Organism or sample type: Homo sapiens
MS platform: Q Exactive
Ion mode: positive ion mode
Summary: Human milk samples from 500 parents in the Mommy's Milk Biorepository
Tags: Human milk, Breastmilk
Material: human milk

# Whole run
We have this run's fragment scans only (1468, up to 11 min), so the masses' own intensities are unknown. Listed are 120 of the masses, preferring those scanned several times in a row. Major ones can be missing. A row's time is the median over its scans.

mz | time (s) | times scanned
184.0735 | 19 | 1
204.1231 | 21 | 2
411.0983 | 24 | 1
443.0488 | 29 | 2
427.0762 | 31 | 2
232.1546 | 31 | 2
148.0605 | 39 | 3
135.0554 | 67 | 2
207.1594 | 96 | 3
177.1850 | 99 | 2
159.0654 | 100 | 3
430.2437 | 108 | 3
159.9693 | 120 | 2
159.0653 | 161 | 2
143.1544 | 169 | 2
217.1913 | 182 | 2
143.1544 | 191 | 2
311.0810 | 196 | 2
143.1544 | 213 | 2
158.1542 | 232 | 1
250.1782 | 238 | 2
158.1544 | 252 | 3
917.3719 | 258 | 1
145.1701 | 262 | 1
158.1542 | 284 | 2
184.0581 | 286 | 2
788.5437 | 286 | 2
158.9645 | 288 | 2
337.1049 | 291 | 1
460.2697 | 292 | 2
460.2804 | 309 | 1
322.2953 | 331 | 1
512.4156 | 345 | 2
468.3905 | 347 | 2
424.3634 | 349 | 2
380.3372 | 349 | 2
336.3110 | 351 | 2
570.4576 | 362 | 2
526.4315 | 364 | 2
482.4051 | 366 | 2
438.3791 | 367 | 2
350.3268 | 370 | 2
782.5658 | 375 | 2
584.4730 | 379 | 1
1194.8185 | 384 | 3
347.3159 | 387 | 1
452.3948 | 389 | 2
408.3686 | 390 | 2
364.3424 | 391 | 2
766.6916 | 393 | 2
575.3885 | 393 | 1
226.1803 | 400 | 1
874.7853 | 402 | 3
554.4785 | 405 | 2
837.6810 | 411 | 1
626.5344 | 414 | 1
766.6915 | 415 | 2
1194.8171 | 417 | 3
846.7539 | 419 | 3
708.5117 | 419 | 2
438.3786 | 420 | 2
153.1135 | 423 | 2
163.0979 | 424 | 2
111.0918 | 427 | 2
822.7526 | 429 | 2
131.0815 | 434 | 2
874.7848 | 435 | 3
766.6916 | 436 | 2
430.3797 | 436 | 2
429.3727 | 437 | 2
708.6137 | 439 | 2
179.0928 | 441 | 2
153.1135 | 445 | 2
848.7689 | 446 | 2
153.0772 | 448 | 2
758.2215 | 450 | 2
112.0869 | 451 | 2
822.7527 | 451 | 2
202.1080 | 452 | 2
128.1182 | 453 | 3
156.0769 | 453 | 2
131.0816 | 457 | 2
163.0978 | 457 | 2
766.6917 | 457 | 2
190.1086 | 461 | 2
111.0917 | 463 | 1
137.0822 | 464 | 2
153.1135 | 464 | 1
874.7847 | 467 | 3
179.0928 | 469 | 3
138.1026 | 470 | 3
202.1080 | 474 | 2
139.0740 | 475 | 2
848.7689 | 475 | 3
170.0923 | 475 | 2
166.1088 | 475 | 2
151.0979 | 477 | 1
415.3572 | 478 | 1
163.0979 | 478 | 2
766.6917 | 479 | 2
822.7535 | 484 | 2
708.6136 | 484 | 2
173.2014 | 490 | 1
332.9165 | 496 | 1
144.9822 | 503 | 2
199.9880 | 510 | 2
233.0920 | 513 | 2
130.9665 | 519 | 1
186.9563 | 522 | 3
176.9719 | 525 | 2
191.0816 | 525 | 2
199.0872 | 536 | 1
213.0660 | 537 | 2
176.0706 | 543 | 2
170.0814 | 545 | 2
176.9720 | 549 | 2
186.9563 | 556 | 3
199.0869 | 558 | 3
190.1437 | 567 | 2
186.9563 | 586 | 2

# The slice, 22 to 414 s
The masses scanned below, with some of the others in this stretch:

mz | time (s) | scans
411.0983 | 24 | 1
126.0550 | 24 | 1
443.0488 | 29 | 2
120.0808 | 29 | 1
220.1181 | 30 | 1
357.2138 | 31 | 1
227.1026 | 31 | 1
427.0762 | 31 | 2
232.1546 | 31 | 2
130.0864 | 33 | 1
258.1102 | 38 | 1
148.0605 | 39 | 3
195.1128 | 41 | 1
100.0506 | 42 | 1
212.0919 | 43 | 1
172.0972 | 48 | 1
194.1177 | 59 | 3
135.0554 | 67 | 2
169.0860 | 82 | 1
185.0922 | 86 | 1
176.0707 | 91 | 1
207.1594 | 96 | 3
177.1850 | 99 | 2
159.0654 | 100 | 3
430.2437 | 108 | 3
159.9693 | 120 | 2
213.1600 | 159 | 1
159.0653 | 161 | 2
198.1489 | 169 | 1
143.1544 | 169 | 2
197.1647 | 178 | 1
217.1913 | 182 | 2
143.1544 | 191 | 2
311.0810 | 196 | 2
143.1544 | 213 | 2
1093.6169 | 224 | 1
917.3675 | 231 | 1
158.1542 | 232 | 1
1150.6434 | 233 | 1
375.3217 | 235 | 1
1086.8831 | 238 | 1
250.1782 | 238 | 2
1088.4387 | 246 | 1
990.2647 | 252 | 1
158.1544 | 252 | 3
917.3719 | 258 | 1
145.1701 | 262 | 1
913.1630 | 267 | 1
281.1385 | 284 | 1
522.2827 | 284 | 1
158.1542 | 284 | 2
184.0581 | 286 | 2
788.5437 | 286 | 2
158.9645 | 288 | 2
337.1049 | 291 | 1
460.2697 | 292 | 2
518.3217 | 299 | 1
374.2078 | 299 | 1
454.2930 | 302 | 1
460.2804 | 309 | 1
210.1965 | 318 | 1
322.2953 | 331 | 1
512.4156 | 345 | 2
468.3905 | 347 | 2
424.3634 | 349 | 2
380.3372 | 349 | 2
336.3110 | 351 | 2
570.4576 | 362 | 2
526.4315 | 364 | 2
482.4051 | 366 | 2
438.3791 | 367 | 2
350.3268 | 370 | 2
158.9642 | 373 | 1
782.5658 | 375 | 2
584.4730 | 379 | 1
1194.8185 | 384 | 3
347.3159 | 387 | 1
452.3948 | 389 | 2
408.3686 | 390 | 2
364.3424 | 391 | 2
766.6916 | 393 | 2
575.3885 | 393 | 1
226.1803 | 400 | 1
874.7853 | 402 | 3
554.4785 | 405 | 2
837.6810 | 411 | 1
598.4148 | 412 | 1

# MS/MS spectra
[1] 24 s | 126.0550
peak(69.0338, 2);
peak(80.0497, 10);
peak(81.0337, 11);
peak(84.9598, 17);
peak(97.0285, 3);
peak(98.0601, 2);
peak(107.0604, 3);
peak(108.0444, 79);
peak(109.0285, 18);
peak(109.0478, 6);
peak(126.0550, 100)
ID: Ion formula C6H8NO2+; adduct and structure open. Confidence 1.00. Likely class: Phenols.
Peaks:
  80.0497 = C5H6N+ loss of CH2O2
  81.0337 = C5H5O+ loss of CH3NO
  108.0444 = C6H6NO+ loss of H2O
  109.0285 = C6H5O2+ loss of NH3
  126.0550 = precursor

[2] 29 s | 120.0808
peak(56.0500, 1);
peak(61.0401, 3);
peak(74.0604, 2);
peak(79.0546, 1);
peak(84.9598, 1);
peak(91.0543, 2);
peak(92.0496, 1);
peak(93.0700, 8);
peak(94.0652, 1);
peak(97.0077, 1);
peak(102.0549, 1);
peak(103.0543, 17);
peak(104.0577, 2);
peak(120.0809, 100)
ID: Ion formula C8H10N+; adduct and structure open. Confidence 1.00.
Peaks:
  56.0500 = C3H6N+ loss of C5H4
  79.0546 = C6H7+ loss of C2H3N
  91.0543 = C7H7+ loss of CH3N
  93.0700 = C7H9+ loss of HCN
  94.0652 = C6H8N+ loss of C2H2
  103.0543 = C8H7+ loss of NH3
  120.0809 = precursor

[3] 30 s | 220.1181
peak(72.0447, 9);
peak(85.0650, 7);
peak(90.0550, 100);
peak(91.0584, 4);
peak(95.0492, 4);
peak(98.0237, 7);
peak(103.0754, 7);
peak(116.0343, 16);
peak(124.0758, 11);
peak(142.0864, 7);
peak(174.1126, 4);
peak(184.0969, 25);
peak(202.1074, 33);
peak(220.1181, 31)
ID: [M+H]+, C9H17NO5, CC(C)(CO)C(O)C(=O)NCCC(=O)O, pantothenic acid [level 2] Isomers are not excluded. Compound class: Organic oxygen compounds > Organooxygen compounds.
Peaks:
  72.0447 = C3H6NO+
  85.0650 = C5H9O+
  90.0550 = C3H8NO2+
  95.0492 = C6H7O+
  98.0237 = C4H4NO2+
  103.0754 = C5H11O2+ (*C(O)C(C)(C)CO)
  116.0343 = C4H6NO3+ (*C(=O)NCCC(=O)O)
  124.0758 = C7H10NO+
  142.0864 = C7H12NO2+ loss of C2H6O3
  174.1126 = C8H16NO3+ loss of CH2O2
  184.0969 = C9H14NO3+ loss of 2 H2O
  202.1074 = C9H16NO4+ loss of H2O
  220.1181 = precursor

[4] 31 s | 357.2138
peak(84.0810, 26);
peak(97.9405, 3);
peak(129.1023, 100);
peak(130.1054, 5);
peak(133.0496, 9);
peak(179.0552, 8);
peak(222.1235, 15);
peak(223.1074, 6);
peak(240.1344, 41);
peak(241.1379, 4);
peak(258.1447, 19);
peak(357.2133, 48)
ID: Ion formula C16H29N4O5+; adduct and structure open. Confidence 0.97.
Ranked candidates:
  Glu-Lys-Val, CC(C)C(NC(=O)C(CCCCN)NC(=O)C(N)CCC(=O)O)C(=O)O as [M+H-H2O]+ 0.17
  CC(C)C(NC(=O)C(CCCCN)NC(=O)C1CCC(=O)N1)C(=O)O as [M+H]+ (in silico) 0.11
  other 0.72
Peaks:
  84.0810 = C5H10N+
  129.1023 = C6H13N2O+
  133.0496 = C5H9O4+
  222.1235 = C11H16N3O2+
  223.1074 = C11H15N2O3+
  240.1344 = C11H18N3O3+
  258.1447 = C11H20N3O4+ loss of C5H9NO
  357.2133 = precursor

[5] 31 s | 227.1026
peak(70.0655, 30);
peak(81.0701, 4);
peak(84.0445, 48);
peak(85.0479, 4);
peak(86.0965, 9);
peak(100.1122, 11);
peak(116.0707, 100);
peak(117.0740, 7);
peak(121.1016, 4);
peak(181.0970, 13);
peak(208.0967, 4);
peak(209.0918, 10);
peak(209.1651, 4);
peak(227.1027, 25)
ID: PyroGlu-Pro, C10H14N2O4, [M+H]+, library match (level 2). SMILES O=C(C1CCC(=O)N1)N1CCCC1C(=O)O. (Organic acids and derivatives > Carboxylic acids and derivatives).
Peaks:
  70.0655 = C4H8N+ pyrrolinium (proline/pyrrolidine immonium)
  84.0445 = C4H6NO+ (*C1CCC(=O)N1)
  86.0965 = C5H12N+
  116.0707 = C5H10NO2+
  181.0970 = C9H13N2O2+ loss of CH2O2
  209.0918 = C10H13N2O3+ loss of H2O
  227.1027 = precursor

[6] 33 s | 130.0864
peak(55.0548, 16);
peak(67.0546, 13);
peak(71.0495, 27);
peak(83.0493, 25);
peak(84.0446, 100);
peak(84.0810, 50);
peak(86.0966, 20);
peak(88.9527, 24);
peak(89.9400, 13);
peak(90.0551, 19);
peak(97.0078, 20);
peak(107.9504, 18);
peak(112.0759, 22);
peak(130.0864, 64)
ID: Likely formula C6H11NO2 ([M+H]+, ion C6H12NO2+). Confidence 0.76.
Ranked candidates for C6H11NO2 [M+H]+:
  vigabatrin, C=CC(N)CCC(=O)O 0.07
  2-iminohexanoic acid, CCCCC(=N)C(=O)O 0.04
  2-imino-3-methylpentanoic acid, CCC(C)C(=N)C(=O)O 0.04
  other 0.85
Peaks:
  55.0548 = C4H7+ loss of C2H5NO2
  67.0546 = C5H7+ loss of CH5NO2
  71.0495 = C4H7O+ loss of C2H5NO
  83.0493 = C5H7O+ loss of CH5NO
  84.0446 = C4H6NO+ loss of C2H6O
  84.0810 = C5H10N+ loss of CH2O2
  86.0966 = C5H12N+ loss of CO2
  90.0551 = C3H8NO2+ loss of C3H4
  112.0759 = C6H10NO+ loss of H2O
  130.0864 = precursor

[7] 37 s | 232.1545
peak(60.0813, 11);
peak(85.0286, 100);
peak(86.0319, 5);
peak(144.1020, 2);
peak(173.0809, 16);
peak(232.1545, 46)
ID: Lipid CAR 4:0 (C11H21NO4, [M+H]+), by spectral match. Compound class: acylcarnitine.
Peaks:
  60.0813 = C3H10N+
  85.0286 = C4H5O2+
  144.1020 = C7H14NO2+ loss of C4H8O2
  173.0809 = C8H13O4+ loss of C3H9N
  232.1545 = precursor

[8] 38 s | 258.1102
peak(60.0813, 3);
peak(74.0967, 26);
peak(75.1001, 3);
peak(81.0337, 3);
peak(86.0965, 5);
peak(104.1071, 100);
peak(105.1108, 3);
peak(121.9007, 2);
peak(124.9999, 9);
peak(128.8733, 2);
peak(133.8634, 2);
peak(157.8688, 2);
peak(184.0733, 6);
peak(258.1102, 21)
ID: [M]+ of Glycero-3-phosphocholine (C8H21NO6P); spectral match. C[N+](C)(C)CCOP(=O)(O)OCC(O)CO. Compound class: Glycerophospholipids.
Peaks:
  60.0813 = C3H10N+
  86.0965 = C5H12N+
  104.1071 = C5H14NO+
  124.9999 = C2H6O4P+
  184.0733 = C5H15NO4P+ loss of C3H6O2
  258.1102 = precursor

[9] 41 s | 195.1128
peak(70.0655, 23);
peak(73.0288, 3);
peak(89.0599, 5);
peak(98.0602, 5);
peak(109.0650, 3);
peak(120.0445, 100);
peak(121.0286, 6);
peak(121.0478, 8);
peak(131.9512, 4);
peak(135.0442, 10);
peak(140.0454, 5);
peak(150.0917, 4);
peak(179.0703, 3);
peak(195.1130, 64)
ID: Ion formula C10H15N2O2+; adduct and structure open. Confidence 0.95.
Peaks:
  70.0655 = C4H8N+
  98.0602 = C5H8NO+ loss of C5H7NO
  120.0445 = C7H6NO+ loss of C3H9NO
  121.0286 = C7H5O2+ loss of C3H10N2
  135.0442 = C8H7O2+ loss of C2H8N2
  150.0917 = C9H12NO+ loss of CH3NO
  195.1130 = precursor

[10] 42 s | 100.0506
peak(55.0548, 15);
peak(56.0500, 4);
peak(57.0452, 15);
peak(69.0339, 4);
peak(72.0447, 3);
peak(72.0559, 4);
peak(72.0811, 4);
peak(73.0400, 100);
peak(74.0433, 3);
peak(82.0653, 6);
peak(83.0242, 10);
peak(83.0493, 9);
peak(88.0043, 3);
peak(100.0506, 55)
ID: Likely formula C3H5N3O ([M+H]+, ion C3H6N3O+). Confidence 0.98.
Ranked candidates for C3H5N3O [M+H]+:
  cyanomethylurea, N#CCNC(N)=O 0.13
  5-amino-1H-imidazol-4-ol, Nc1[nH]cnc1O 0.07
  N=C1OC(=N)C1N (in silico) 0.06
  4-amino-1,3-dihydroimidazol-2-one, Nc1c[nH]c(=O)[nH]1 0.05
  2,5-dihydro-1H-1,3,5-triazin-6-one, O=C1NC=NCN1 0.05
  other 0.64
Peaks:
  57.0452 = C2H5N2+ loss of HNCO
  73.0400 = C2H5N2O+ loss of HCN
  83.0242 = C3H3N2O+ loss of NH3
  100.0506 = precursor

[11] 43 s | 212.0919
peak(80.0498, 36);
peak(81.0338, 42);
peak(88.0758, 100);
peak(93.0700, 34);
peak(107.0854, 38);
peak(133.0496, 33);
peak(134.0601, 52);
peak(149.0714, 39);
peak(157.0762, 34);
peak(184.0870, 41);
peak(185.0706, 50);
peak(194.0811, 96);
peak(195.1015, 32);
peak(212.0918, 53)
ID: Ion formula C10H14NO4+; adduct and structure open. Confidence 0.99.
Peaks:
  80.0498 = C5H6N+
  81.0338 = C5H5O+
  88.0758 = C4H10NO+
  93.0700 = C7H9+
  107.0854 = C8H11+
  133.0496 = C5H9O4+ loss of C5H5N
  134.0601 = C8H8NO+ loss of C2H6O3
  194.0811 = C10H12NO3+ loss of H2O
  212.0918 = precursor

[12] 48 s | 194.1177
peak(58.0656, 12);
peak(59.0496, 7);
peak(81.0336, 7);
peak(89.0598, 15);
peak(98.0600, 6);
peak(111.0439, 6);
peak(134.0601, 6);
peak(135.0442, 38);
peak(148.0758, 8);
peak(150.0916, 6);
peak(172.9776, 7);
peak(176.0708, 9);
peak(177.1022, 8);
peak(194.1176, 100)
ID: Ion formula C11H16NO2+; adduct and structure open. Confidence 0.99.
Ranked candidates:
  (3-carboxyphenyl)methyl-trimethylazanium, C[N+](C)(C)Cc1cccc(C(=O)O)c1 as [M]+ 0.21
  (4-carboxyphenyl)methyl-trimethylazanium, C[N+](C)(C)Cc1ccc(C(=O)O)cc1 as [M]+ 0.15
  1,3-Benzodioxolylbutanamine, CCC(N)Cc1ccc2c(c1)OCO2 as [M+H]+ 0.08
  C[N+](C)(C)Cc1ccc2c(c1)OCO2 as [M]+ (in silico) 0.03
  other 0.53
Peaks:
  58.0656 = C3H8N+
  59.0496 = C3H7O+
  81.0336 = C5H5O+
  98.0600 = C5H8NO+ loss of C6H8O
  111.0439 = C6H7O2+ loss of C5H9N
  134.0601 = C8H8NO+ loss of C3H8O
  135.0442 = C8H7O2+ loss of C3H9N
  148.0758 = C9H10NO+ loss of C2H6O
  150.0916 = C9H12NO+ loss of C2H4O
  194.1176 = precursor

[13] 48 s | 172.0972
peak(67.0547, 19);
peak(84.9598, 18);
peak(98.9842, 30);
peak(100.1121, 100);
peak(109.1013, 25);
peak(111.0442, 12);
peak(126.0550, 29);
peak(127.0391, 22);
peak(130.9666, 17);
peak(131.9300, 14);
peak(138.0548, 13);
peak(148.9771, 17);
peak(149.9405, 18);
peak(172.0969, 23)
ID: Ion formula C8H14NO3+; adduct and structure open. Confidence 0.97.
Peaks:
  67.0547 = C5H7+
  100.1121 = C6H14N+ loss of C2O3
  111.0442 = C6H7O2+ loss of C2H7NO
  126.0550 = C6H8NO2+ loss of C2H6O
  127.0391 = C6H7O3+ loss of C2H7N
  138.0548 = C7H8NO2+
  172.0969 = precursor

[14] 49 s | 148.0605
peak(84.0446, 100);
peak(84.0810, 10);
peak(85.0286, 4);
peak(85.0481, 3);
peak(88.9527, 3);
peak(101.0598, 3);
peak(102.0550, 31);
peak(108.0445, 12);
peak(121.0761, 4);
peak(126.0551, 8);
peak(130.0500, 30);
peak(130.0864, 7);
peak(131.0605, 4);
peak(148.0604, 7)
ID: Tentative: glutamic acid (C5H9NO4, [M+H]+), NC(CCC(=O)O)C(=O)O, or a close isomer. Belongs to Carboxylic acids and derivatives.
Peaks:
  84.0446 = C4H6NO+ loss of CH2O2 + H2O
  85.0286 = C4H5O2+ loss of CH5NO2
  102.0550 = C4H8NO2+ loss of CH2O2
  130.0500 = C5H8NO3+ loss of H2O
  148.0604 = precursor

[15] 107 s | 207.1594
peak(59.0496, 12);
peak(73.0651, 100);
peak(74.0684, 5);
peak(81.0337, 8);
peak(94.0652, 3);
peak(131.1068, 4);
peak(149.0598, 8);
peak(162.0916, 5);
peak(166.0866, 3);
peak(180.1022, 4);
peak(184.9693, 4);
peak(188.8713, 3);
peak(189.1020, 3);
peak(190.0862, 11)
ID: Likely formula C10H22O4 ([M+H]+, ion C10H23O4+). This spectrum alone may not be enough to confirm it. Confidence 0.70.
Ranked candidates for C10H22O4 [M+H]+:
  COCC(C)OCC(C)OCC(C)O 0.32
  2-[2-(2-methoxypropoxy)propoxy]propan-1-ol, COC(C)COC(C)COC(C)CO 0.03
  other 0.65
Peaks:
  59.0496 = C3H7O+
  73.0651 = C4H9O+
  81.0337 = C5H5O+

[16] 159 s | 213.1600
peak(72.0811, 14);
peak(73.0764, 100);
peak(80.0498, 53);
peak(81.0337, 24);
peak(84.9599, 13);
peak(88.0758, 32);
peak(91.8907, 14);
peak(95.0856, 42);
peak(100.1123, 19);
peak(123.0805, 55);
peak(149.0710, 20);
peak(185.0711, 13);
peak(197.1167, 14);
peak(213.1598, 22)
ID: Likely formula C11H20N2O2 ([M+H]+, ion C11H21N2O2+). Confidence 0.70.
Peaks:
  72.0811 = C4H10N+
  73.0764 = C3H9N2+
  80.0498 = C5H6N+
  81.0337 = C5H5O+
  88.0758 = C4H10NO+
  95.0856 = C7H11+
  100.1123 = C6H14N+
  123.0805 = C8H11O+ loss of C3H10N2O
  213.1598 = precursor

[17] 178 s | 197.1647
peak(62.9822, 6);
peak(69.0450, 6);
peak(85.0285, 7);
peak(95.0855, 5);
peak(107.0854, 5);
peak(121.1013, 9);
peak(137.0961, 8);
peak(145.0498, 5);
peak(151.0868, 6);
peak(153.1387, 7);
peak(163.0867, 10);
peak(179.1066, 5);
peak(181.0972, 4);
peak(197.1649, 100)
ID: Tentative composition C11H21N2O+. This ion alone may not settle the call.

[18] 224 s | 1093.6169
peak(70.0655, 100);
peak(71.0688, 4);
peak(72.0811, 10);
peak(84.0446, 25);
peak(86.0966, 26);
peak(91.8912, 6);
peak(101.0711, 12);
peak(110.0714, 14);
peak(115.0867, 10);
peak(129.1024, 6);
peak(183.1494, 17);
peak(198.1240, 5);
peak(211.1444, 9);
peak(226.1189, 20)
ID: Low-mass fragments fit 129.1024 C6H13N2O+, 115.0867 C5H11N2O+, 110.0714 C5H8N3+, 101.0711 C4H9N2O+, 86.0966 C5H12N+, 84.0446 C4H6NO+, 72.0811 C4H10N+, 70.0655 C4H8N+. Commonly read as 86.0966 (leucine or isoleucine immonium), 84.0446 (glutamate or glutamine fragment), 70.0655 (proline immonium), though other structures fit. No confident formula. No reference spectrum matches.

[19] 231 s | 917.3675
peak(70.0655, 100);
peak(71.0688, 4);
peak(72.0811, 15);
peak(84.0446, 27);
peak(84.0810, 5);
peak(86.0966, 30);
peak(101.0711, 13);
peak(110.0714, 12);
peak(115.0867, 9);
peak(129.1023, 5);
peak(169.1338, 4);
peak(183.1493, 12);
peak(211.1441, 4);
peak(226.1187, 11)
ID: Low-mass fragments fit 115.0867 C5H11N2O+, 110.0714 C5H8N3+, 101.0711 C4H9N2O+, 86.0966 C5H12N+, 84.0446 C4H6NO+, 72.0811 C4H10N+, 70.0655 C4H8N+. Commonly read as 86.0966 (leucine or isoleucine immonium), 84.0446 (glutamate or glutamine fragment), 70.0655 (proline immonium), though other structures fit. No confident formula. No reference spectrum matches.

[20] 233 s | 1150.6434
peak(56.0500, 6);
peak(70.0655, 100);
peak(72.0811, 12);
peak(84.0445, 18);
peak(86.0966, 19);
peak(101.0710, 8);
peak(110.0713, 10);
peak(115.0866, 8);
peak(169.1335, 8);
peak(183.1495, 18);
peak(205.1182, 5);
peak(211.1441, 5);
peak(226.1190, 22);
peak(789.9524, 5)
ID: Low-mass fragments fit 169.1335 C9H17N2O+, 115.0866 C5H11N2O+, 110.0713 C5H8N3+, 101.0710 C4H9N2O+, 86.0966 C5H12N+, 84.0445 C4H6NO+, 72.0811 C4H10N+, 70.0655 C4H8N+, 56.0500 C3H6N+. Commonly read as 86.0966 (leucine or isoleucine immonium), 84.0445 (glutamate or glutamine fragment), 70.0655 (proline immonium), though other structures fit. No confident formula. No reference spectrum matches.

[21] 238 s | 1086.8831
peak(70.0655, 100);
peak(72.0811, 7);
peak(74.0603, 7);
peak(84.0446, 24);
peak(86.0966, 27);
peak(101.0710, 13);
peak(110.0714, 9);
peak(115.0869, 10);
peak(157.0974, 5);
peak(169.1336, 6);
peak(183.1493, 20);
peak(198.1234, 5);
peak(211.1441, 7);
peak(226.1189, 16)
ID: Low-mass fragments fit 169.1336 C9H17N2O+, 157.0974 C7H13N2O2+, 115.0869 C5H11N2O+, 110.0714 C5H8N3+, 101.0710 C4H9N2O+, 86.0966 C5H12N+, 84.0446 C4H6NO+, 74.0603 C3H8NO+, 72.0811 C4H10N+, 70.0655 C4H8N+. Commonly read as 86.0966 (leucine or isoleucine immonium), 84.0446 (glutamate or glutamine fragment), 70.0655 (proline immonium), though other structures fit. No confident formula. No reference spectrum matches.

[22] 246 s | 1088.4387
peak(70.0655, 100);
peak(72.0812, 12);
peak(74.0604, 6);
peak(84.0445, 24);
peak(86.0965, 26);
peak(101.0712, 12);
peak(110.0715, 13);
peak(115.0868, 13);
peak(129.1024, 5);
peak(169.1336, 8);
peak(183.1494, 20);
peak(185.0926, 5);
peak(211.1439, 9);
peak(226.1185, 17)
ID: Low-mass fragments fit 169.1336 C9H17N2O+, 115.0868 C5H11N2O+, 110.0715 C5H8N3+, 101.0712 C4H9N2O+, 86.0965 C5H12N+, 84.0445 C4H6NO+, 74.0604 C3H8NO+, 72.0812 C4H10N+, 70.0655 C4H8N+. Commonly read as 86.0965 (leucine or isoleucine immonium), 84.0445 (glutamate or glutamine fragment), 70.0655 (proline immonium), though other structures fit. No confident formula. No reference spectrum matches.

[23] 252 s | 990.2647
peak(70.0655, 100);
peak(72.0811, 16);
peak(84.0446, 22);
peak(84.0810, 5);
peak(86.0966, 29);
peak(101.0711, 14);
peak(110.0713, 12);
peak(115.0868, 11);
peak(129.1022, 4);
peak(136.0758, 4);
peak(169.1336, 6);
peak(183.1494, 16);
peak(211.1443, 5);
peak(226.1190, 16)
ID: Low-mass fragments fit 169.1336 C9H17N2O+, 115.0868 C5H11N2O+, 110.0713 C5H8N3+, 101.0711 C4H9N2O+, 86.0966 C5H12N+, 84.0446 C4H6NO+, 72.0811 C4H10N+, 70.0655 C4H8N+. Commonly read as 86.0966 (leucine or isoleucine immonium), 84.0446 (glutamate or glutamine fragment), 70.0655 (proline immonium), though other structures fit. No confident formula. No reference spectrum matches.

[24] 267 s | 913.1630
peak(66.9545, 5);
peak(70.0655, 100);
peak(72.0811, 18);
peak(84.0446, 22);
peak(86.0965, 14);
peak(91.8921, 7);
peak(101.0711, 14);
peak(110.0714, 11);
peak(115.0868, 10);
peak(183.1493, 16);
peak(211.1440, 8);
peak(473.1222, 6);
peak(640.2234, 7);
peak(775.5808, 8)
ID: Low-mass fragments fit 115.0868 C5H11N2O+, 110.0714 C5H8N3+, 101.0711 C4H9N2O+, 86.0965 C5H12N+, 84.0446 C4H6NO+, 72.0811 C4H10N+, 70.0655 C4H8N+. Commonly read as 84.0446 (glutamate or glutamine fragment), 70.0655 (proline immonium), though other structures fit. No confident formula. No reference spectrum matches.

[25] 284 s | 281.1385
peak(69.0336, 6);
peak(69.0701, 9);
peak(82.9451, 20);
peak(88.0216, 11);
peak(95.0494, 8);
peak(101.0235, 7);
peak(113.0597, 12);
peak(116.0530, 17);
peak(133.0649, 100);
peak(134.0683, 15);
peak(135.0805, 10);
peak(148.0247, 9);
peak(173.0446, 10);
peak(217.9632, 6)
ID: Ion formula C15H21O5+; adduct and structure open. Confidence 0.93.
Peaks:
  69.0336 = C4H5O+
  69.0701 = C5H9+
  95.0494 = C6H7O+
  101.0235 = C4H5O3+
  113.0597 = C6H9O2+
  133.0649 = C9H9O+
  135.0805 = C9H11O+
  173.0446 = C7H9O5+

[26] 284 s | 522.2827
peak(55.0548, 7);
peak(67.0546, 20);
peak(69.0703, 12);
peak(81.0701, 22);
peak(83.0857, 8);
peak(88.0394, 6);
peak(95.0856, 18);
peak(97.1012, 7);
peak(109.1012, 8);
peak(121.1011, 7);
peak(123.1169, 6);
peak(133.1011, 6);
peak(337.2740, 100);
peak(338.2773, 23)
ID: Ion formula C24H45NO9P+; adduct and structure open. Confidence 0.99. Likely class: Glycerophospholipids.
Peaks:
  55.0548 = C4H7+
  67.0546 = C5H7+
  69.0703 = C5H9+
  81.0701 = C6H9+
  83.0857 = C6H11+
  88.0394 = C3H6NO2+
  95.0856 = C7H11+
  97.1012 = C7H13+
  109.1012 = C8H13+
  121.1011 = C9H13+
  123.1169 = C9H15+
  133.1011 = C10H13+
  337.2740 = C21H37O3+

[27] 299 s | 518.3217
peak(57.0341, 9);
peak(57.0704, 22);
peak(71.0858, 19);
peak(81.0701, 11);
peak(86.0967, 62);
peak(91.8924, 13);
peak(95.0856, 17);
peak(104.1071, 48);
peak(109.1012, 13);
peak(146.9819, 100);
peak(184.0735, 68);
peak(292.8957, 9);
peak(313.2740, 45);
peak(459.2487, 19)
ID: Tentative: LPC 16:0 (C24H50NO7P, [M+Na]+). The spectrum gives chain length, not branching or attachment site. Belongs to lysophosphatidylcholine.
Peaks:
  57.0341 = C3H5O+
  57.0704 = C4H9+
  71.0858 = C5H11+
  81.0701 = C6H9+
  86.0967 = C5H12N+
  95.0856 = C7H11+
  104.1071 = C5H14NO+
  109.1012 = C8H13+
  146.9819 = C2H5NaO4P+
  313.2740 = C19H37O3+
  459.2487 = C21H41NaO7P+ loss of C3H9N

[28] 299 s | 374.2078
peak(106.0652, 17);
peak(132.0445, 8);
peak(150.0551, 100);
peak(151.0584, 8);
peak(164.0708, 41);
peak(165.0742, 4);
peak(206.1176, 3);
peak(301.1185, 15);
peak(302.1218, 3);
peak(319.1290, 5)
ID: Likely formula C20H24N2O4 ([M+NH4]+, ion C20H28N3O4+). Confidence 0.98. Likely class: Benzene and substituted derivatives.
Ranked candidates for C20H24N2O4 [M+NH4]+:
  COC(=O)Nc1ccc(Cc2ccc(NC(=O)OC(C)(C)C)cc2)cc1 (in silico) 0.10
  CCCCOC(=O)Nc1ccc(Cc2ccc(NC(=O)OC)cc2)cc1 0.05
  other 0.85
Peaks:
  106.0652 = C7H8N+
  132.0445 = C8H6NO+
  150.0551 = C8H8NO2+
  164.0708 = C9H10NO2+
  301.1185 = C16H17N2O4+ loss of C4H11N

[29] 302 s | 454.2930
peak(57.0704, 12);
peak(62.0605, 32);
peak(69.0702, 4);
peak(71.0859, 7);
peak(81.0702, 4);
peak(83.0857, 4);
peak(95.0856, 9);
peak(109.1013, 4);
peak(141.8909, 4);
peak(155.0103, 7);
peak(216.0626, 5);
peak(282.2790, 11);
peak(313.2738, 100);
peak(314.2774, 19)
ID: [M+H]+ of LPE 16:0, C21H44NO7P (rule-based lipid annotation).
Peaks:
  57.0704 = C4H9+
  62.0605 = C2H8NO+
  69.0702 = C5H9+
  71.0859 = C5H11+
  81.0702 = C6H9+
  95.0856 = C7H11+
  155.0103 = C3H8O5P+
  216.0626 = C5H15NO6P+
  282.2790 = C18H36NO+
  313.2738 = C19H37O3+

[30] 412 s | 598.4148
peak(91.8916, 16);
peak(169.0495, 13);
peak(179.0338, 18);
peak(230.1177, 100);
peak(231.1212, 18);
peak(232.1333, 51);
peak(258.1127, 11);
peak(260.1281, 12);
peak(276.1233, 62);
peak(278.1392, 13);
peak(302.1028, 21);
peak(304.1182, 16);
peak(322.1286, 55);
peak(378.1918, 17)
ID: Low-mass fragments fit 169.0495 C8H9O4+. No confident formula. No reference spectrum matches.

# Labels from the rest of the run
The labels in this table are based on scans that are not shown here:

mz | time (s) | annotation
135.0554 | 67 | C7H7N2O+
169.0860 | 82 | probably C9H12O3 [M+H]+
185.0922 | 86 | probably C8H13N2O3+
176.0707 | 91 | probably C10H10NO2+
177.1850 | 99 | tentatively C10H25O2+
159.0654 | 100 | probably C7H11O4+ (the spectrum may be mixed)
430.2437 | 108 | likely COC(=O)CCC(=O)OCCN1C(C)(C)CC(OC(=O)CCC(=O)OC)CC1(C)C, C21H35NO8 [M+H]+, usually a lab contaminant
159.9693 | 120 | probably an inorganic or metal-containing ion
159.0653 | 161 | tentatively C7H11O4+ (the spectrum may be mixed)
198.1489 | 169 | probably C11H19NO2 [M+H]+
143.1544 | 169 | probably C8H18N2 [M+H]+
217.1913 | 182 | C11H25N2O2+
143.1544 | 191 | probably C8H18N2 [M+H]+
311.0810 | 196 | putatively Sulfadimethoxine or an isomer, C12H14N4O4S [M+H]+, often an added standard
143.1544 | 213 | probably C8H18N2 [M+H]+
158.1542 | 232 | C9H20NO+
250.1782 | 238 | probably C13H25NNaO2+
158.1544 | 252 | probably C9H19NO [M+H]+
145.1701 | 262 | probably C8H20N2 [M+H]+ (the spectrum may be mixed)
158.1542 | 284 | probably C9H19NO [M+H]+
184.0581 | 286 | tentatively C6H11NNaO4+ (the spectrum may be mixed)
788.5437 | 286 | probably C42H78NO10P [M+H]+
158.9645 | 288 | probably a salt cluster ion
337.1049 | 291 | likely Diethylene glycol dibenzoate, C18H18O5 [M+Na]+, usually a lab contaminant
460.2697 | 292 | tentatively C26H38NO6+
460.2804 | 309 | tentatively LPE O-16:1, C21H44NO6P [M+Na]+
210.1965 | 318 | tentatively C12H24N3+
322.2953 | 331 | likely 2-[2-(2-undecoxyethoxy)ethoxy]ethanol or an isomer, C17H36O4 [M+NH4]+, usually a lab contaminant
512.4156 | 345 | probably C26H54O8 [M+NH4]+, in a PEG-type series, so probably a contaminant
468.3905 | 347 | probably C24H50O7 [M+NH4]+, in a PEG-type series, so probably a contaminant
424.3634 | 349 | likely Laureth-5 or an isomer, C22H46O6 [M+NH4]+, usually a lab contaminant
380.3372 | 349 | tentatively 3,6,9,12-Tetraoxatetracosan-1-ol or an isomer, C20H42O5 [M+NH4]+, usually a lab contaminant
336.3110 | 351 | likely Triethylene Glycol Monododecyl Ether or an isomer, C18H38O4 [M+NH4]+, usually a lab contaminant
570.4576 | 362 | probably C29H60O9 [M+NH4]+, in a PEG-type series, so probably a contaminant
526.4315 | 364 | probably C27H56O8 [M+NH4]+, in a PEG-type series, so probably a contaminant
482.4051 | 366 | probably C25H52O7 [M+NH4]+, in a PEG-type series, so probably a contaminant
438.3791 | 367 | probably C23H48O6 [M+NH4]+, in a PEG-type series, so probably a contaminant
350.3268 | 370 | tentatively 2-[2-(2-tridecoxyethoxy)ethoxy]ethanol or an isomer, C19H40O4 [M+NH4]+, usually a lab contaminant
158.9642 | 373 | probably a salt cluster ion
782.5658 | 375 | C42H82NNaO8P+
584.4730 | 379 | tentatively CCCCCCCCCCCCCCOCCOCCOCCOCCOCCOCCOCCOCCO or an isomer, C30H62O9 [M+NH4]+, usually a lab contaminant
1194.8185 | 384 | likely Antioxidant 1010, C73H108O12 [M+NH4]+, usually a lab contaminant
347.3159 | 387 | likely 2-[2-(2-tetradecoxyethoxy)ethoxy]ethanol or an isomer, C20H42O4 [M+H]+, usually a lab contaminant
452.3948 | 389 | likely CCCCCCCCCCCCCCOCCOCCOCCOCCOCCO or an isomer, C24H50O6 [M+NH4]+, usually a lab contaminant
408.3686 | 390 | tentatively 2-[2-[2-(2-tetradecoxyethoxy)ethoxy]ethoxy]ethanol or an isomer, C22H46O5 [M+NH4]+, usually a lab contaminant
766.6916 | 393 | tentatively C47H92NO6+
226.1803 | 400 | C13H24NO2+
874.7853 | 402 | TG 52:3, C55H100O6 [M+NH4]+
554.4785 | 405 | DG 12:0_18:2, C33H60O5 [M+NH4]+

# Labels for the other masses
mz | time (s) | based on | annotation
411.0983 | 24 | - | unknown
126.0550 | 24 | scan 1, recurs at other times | C6H8NO2+ (perhaps background, or a peak's tail)
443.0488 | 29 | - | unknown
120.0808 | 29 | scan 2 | C8H10N+
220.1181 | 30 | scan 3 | putatively pantothenic acid, C9H17NO5 [M+H]+
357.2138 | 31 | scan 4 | C16H29N4O5+
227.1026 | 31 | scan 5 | putatively PyroGlu-Pro, C10H14N2O4 [M+H]+
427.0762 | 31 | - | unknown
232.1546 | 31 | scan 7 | putatively CAR 4:0, C11H21NO4 [M+H]+
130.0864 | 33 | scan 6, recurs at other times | probably C6H11NO2 [M+H]+ (perhaps background, or a peak's tail)
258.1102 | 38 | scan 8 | putatively Glycero-3-phosphocholine, C8H21NO6P [M]+
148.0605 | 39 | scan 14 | tentatively glutamic acid or an isomer, C5H9NO4 [M+H]+
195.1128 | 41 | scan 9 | C10H15N2O2+
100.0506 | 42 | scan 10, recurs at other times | probably C3H5N3O [M+H]+ (perhaps background, or a peak's tail)
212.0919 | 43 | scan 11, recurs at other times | C10H14NO4+ (perhaps background, or a peak's tail)
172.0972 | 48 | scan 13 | C8H14NO3+
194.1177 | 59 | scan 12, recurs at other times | C11H16NO2+ (perhaps background, or a peak's tail)
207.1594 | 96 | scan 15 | probably C10H22O4 [M+H]+
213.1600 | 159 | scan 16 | probably C11H20N2O2 [M+H]+
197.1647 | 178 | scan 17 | tentatively C11H21N2O+
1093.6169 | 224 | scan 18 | unknown
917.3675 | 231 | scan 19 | unknown
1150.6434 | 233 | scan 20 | unknown
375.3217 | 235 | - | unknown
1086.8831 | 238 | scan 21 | unknown
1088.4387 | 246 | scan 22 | unknown
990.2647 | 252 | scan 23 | unknown
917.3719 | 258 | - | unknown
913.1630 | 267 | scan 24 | unknown
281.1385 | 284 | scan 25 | C15H21O5+
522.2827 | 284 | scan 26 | C24H45NO9P+
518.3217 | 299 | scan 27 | tentatively LPC 16:0 or an isomer, C24H50NO7P [M+Na]+
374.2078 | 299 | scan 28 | probably C20H24N2O4 [M+NH4]+
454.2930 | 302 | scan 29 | LPE 16:0, C21H44NO7P [M+H]+
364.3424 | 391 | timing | probably [M+NH4]+ of the molecule that gives 347.3159 (likely 2-[2-(2-tetradecoxyethoxy)ethoxy]ethanol or an isomer), usually a lab contaminant
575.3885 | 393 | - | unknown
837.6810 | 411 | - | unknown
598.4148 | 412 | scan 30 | unknown

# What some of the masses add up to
- At 387 s, 2 masses probably come from one molecule, likely 2-[2-(2-tetradecoxyethoxy)ethoxy]ethanol or an isomer (C20H42O4), usually a lab contaminant: 347.3159 [M+H]+ and 364.3424 [M+NH4]+.